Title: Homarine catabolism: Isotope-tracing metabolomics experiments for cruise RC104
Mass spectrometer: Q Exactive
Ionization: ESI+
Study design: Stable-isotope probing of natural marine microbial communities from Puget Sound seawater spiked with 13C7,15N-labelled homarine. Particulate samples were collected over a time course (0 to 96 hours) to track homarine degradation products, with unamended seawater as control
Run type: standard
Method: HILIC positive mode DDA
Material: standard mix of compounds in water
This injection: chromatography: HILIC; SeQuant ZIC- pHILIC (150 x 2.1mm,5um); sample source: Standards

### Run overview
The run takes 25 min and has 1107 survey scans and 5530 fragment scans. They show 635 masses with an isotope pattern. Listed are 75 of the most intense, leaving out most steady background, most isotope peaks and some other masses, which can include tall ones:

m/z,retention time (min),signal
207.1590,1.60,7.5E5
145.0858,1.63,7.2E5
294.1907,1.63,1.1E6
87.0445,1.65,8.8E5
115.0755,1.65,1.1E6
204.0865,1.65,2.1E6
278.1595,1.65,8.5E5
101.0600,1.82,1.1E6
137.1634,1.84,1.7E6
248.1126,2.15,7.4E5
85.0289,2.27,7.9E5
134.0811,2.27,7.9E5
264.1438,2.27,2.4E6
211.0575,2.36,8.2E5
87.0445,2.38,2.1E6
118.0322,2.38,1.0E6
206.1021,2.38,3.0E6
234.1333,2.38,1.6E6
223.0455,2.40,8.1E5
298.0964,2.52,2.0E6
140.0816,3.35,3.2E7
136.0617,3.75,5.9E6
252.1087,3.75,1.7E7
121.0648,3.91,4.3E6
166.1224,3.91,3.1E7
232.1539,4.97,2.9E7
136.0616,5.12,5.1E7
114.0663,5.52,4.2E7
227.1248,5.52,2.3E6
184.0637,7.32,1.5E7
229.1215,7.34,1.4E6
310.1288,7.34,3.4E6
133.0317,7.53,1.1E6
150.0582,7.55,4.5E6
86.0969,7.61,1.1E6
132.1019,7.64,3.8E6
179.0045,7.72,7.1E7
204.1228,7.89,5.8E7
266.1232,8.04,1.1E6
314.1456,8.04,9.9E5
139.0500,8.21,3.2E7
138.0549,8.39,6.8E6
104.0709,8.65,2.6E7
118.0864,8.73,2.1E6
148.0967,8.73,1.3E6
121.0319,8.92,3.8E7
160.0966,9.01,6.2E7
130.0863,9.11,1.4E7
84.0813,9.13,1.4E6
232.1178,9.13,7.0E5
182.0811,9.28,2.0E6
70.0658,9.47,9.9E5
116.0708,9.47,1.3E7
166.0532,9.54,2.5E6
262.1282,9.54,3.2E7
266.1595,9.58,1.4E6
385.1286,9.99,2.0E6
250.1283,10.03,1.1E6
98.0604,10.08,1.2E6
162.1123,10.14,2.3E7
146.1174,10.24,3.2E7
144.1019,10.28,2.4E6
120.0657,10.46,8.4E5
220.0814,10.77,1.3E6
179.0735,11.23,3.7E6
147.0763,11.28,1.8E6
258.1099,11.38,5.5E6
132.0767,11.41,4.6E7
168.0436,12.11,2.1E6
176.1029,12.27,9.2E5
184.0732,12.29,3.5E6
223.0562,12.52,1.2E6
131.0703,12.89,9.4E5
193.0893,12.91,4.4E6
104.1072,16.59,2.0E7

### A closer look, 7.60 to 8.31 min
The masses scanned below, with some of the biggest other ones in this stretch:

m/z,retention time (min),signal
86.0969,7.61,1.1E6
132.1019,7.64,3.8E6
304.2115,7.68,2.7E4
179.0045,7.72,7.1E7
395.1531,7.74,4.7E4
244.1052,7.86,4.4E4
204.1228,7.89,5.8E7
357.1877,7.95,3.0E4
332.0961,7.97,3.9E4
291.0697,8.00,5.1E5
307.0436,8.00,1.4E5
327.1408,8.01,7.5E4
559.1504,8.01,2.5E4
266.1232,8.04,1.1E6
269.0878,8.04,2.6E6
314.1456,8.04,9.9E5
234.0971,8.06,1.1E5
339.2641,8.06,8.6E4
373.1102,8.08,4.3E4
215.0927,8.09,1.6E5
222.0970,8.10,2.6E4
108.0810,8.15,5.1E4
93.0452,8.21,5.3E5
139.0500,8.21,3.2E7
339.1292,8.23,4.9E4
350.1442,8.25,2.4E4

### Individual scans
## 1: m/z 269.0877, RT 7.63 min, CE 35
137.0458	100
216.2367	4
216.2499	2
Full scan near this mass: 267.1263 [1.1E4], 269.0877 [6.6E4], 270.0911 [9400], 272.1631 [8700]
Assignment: The ion is C10H13N4O5+. (p = 1.00).
Chance of each structure for C10H12N4O5 [M+H]+:
- Inosine, O=c1nc[nH]c2c1ncn2C1OC(CO)C(O)C1O, p=0.34
- Allopurinol riboside, OCC1OC(n2ncc3c(O)ncnc32)C(O)C1O, p=0.07
- other, p=0.59
Peak formulas, by exact mass:
- 137.0458 C5H5N4O+

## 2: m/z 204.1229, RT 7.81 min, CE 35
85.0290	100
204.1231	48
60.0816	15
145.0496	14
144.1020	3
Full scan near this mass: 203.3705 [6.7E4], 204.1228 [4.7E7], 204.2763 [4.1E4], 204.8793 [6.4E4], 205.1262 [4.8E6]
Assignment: The ion is C9H18NO4+. (p = 1.00). Likely class: Carboxylic acids and derivatives.
Peak formulas, by exact mass:
- 204.1231 C9H18NO4+ (precursor)
- 145.0496 C6H9O4+
- 85.0290 C4H5O2+
- 60.0816 C3H10N+

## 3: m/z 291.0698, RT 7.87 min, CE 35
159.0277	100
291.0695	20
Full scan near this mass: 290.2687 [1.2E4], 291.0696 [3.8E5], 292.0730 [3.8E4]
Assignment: This mass peaks at the same time as that of scan 1, and together they fit one molecule, C10H12N4O5, as [M+H]+ there and [M+Na]+ here. That would make the ion C10H12N4NaO5+.
Peak formulas, by exact mass:
- 291.0695 C10H12N4NaO5+ (precursor)
- 159.0277 C5H4N4NaO+

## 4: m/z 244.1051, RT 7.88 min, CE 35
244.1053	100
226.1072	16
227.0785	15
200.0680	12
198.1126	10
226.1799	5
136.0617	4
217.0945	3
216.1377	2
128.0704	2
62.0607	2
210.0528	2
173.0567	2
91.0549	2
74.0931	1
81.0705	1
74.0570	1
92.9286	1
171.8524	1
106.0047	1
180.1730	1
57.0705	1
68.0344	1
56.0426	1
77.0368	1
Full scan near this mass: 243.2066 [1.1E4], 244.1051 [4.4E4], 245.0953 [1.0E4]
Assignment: Losses from the precursor: NH3 to 227.0785, HCN to 217.0945. Low-mass fragments fit 173.0567 C6H9N2O4+, 136.0617 C5H6N5+, 91.0549 C7H7+, 81.0705 C6H9+, 62.0607 C2H8NO+, 57.0705 C4H9+. Formula: undetermined. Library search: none.

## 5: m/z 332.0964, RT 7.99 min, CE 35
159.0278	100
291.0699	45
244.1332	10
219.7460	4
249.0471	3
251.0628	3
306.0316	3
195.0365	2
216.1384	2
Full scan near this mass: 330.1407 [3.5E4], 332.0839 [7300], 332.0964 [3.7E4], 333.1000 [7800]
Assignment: Best ion formula, uncertain: C12H15N5NaO5+. This ion alone may not settle the call. (p = 0.78).
Peak formulas, by exact mass:
- 291.0699 C10H12N4NaO5+

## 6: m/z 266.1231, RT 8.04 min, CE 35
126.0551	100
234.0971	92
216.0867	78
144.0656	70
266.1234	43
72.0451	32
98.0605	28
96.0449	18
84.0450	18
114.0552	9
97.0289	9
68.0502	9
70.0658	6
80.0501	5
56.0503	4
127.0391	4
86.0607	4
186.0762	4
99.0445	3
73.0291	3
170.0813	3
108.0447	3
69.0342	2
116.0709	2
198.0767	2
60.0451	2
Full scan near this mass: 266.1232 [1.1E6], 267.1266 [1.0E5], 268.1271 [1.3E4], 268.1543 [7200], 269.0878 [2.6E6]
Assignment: Likely formula C10H19NO7 ([M+H]+, ion C10H20NO7+). (p = 1.00). Likely class: Organooxygen compounds.
Chance of each structure for C10H19NO7 [M+H]+:
- COC1OC(CO)C(O)C(OC(C)C(=O)O)C1N (in silico), p=0.17
- other, p=0.83
Peak formulas, by exact mass:
- 266.1234 C10H20NO7+ (precursor)
- 234.0971 C9H16NO6+
- 216.0867 C9H14NO5+
- 144.0656 C6H10NO3+
- 126.0551 C6H8NO2+
- 114.0552 C5H8NO2+
- 98.0605 C5H8NO+
- 97.0289 C5H5O2+
- 96.0449 C5H6NO+
- 84.0450 C4H6NO+
- 80.0501 C5H6N+
- 72.0451 C3H6NO+
- 70.0658 C4H8N+
- 68.0502 C4H6N+
- 56.0503 C3H6N+

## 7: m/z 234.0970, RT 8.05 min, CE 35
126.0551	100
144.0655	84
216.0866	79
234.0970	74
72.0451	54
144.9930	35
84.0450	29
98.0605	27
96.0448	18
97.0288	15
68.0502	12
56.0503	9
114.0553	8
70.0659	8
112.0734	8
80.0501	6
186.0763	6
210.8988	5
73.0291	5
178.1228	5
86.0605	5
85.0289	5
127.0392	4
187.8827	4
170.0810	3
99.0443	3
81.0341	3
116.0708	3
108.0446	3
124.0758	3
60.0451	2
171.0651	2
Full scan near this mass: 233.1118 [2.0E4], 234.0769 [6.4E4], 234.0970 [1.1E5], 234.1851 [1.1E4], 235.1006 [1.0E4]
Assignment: Elutes with scan 6, which has this ion among its fragments, so it may be a piece broken off in the ion source. Going by this scan only: The ion is C9H16NO6+. (p = 1.00).
Peak formulas, by exact mass:
- 234.0970 C9H16NO6+ (precursor)
- 216.0866 C9H14NO5+
- 186.0763 C8H12NO4+
- 144.0655 C6H10NO3+
- 126.0551 C6H8NO2+
- 114.0553 C5H8NO2+
- 98.0605 C5H8NO+
- 97.0288 C5H5O2+
- 96.0448 C5H6NO+
- 86.0605 C4H8NO+
- 85.0289 C4H5O2+
- 84.0450 C4H6NO+
- 80.0501 C5H6N+
- 73.0291 C3H5O2+
- 72.0451 C3H6NO+
- 70.0659 C4H8N+
- 68.0502 C4H6N+
- 56.0503 C3H6N+

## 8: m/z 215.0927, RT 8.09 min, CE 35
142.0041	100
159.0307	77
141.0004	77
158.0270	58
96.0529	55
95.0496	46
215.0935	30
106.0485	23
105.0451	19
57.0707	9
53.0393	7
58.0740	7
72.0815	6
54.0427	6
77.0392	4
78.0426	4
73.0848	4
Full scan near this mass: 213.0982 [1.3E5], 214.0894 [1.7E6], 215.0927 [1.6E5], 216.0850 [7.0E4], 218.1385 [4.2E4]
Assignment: Losses from the precursor: C4H8 to 159.0307. Low-mass fragments fit 105.0451 C6H5N2+, 95.0496 C6H7O+, 72.0815 C4H10N+. Formula: undetermined. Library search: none.

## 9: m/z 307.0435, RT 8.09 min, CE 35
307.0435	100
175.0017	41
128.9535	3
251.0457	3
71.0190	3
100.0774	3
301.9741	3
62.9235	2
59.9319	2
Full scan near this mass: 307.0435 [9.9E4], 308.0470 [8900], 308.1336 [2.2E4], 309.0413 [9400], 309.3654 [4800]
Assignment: This mass peaks at the same time as that of scan 1, and the two masses fit one molecule, C10H12N4O5, as [M+H]+ there and [M+K]+ here. The ion is then C10H12KN4O5+.
Peak formulas, by exact mass:
- 307.0435 C10H12KN4O5+ (precursor)
- 175.0017 C5H4KN4O+

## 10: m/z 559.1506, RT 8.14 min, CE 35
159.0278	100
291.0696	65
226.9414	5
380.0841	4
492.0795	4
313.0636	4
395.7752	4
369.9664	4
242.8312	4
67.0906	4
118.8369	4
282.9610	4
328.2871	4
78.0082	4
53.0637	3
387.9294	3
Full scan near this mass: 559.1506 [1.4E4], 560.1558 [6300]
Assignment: This mass peaks at the same time as that of scan 1, and together they fit one molecule, C10H12N4O5, as [M+H]+ there and [2M+Na]+ here. So this ion is probably C20H24N8NaO10+.
Peak formulas, by exact mass:
- 380.0841 C14H14N5O8+
- 313.0636 C7H13N4O10+

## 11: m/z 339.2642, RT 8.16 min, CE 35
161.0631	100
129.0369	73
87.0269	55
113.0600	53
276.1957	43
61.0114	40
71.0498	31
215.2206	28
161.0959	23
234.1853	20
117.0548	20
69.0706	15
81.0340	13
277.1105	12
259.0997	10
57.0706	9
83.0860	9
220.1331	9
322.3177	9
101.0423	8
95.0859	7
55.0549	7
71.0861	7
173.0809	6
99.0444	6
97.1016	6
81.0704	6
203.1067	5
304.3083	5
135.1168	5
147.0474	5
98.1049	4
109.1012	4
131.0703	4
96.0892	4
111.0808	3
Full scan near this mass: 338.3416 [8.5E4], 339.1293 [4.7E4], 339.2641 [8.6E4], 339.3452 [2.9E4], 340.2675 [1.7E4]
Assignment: Low-mass fragments fit 117.0548 C5H9O3+, 113.0600 C6H9O2+, 99.0444 C5H7O2+, 97.1016 C7H13+, 95.0859 C7H11+, 83.0860 C6H11+, 81.0704 C6H9+, 81.0340 C5H5O+, 71.0861 C5H11+, 71.0498 C4H7O+. Formula: undetermined. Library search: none.

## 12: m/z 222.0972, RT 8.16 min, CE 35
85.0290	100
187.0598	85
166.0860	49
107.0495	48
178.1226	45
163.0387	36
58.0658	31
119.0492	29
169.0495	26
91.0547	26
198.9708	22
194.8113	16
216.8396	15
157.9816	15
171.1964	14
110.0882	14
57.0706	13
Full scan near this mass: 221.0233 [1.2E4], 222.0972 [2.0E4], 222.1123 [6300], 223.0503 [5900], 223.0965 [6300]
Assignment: Best ion formula, uncertain: C8H16NO6+. (p = 0.55).
Peak formulas, by exact mass:
- 187.0598 C8H11O5+
- 169.0495 C8H9O4+
- 107.0495 C7H7O+
- 91.0547 C7H7+
- 85.0290 C4H5O2+
- 58.0658 C3H8N+
- 57.0706 C4H9+

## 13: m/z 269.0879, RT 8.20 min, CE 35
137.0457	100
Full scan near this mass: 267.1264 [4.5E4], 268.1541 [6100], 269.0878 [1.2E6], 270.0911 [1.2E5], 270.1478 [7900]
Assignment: The ion is C10H13N4O5+. (p = 1.00).
Chance of each structure for C10H12N4O5 [M+H]+:
- Inosine, O=c1nc[nH]c2c1ncn2C1OC(CO)C(O)C1O, p=0.14
- Allopurinol riboside, OCC1OC(n2ncc3c(O)ncnc32)C(O)C1O, p=0.06
- other, p=0.80
Peak formulas, by exact mass:
- 137.0457 C5H5N4O+

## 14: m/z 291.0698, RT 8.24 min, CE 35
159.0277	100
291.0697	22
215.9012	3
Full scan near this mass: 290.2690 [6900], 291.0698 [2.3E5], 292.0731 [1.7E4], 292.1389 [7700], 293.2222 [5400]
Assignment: This mass peaks at the same time as that of scan 1, and together they fit one molecule, C10H12N4O5, as [M+H]+ there and [M+Na]+ here. [M+Na]+ of C10H12N4O5; a weak lead is Inosine, O=c1nc[nH]c2c1ncn2C1OC(CO)C(O)C1O or something close to it. (p = 0.52).
Chance of each structure for C10H12N4O5 [M+Na]+:
- Inosine, O=c1nc[nH]c2c1ncn2C1OC(CO)C(O)C1O, p=0.41
- other, p=0.59
Peak formulas, by exact mass:
- 291.0697 C10H12N4NaO5+ (precursor)
- 159.0277 C5H4N4NaO+

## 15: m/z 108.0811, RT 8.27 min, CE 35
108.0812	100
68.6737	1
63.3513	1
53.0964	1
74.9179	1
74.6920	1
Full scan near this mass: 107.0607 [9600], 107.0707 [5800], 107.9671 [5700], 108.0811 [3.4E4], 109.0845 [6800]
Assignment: The ion is C7H10N+. A better scan would help confirm this.

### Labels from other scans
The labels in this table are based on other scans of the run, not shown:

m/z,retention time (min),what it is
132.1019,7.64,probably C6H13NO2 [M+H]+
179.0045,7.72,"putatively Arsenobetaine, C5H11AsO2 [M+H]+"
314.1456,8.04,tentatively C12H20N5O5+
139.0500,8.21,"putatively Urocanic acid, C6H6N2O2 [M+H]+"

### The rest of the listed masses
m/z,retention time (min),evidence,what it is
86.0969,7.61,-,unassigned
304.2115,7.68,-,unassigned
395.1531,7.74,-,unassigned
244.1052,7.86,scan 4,unassigned
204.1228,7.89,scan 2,C9H18NO4+
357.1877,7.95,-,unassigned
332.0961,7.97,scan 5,tentatively C12H15N5NaO5+
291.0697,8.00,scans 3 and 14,"tentatively Inosine or an isomer, C10H12N4O5 [M+Na]+"
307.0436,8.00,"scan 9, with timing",probably [M+K]+ of the molecule that gives 291.0697 (tentatively Inosine or an isomer)
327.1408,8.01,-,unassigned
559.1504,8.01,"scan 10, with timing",probably [2M+Na]+ of the molecule that gives 291.0697 (tentatively Inosine or an isomer)
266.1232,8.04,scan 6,probably C10H19NO7 [M+H]+
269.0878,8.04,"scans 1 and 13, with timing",probably [M+H]+ of the molecule that gives 291.0697 (tentatively Inosine or an isomer)
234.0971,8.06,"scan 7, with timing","C9H16NO6+, probably an in-source fragment of the molecule that gives 266.1232 (C10H19NO7)"
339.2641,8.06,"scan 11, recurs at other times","unassigned (perhaps background, or a peak's tail)"
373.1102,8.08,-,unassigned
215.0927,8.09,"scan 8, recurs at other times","unassigned (perhaps background, or a peak's tail)"
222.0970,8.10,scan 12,tentatively C8H16NO6+
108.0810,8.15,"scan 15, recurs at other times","probably C7H10N+ (perhaps background, or a peak's tail)"
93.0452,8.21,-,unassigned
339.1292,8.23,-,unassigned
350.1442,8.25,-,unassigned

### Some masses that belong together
- At 8.00 min, 4 masses probably come from one molecule, tentatively Inosine or an isomer (C10H12N4O5): 291.0697 [M+Na]+, 269.0878 [M+H]+, 307.0436 [M+K]+ and 559.1504 [2M+Na]+.
- At 8.04 min, 2 masses probably come from one molecule, C10H19NO7: 266.1232 [M+H]+ and 234.0971 fragment.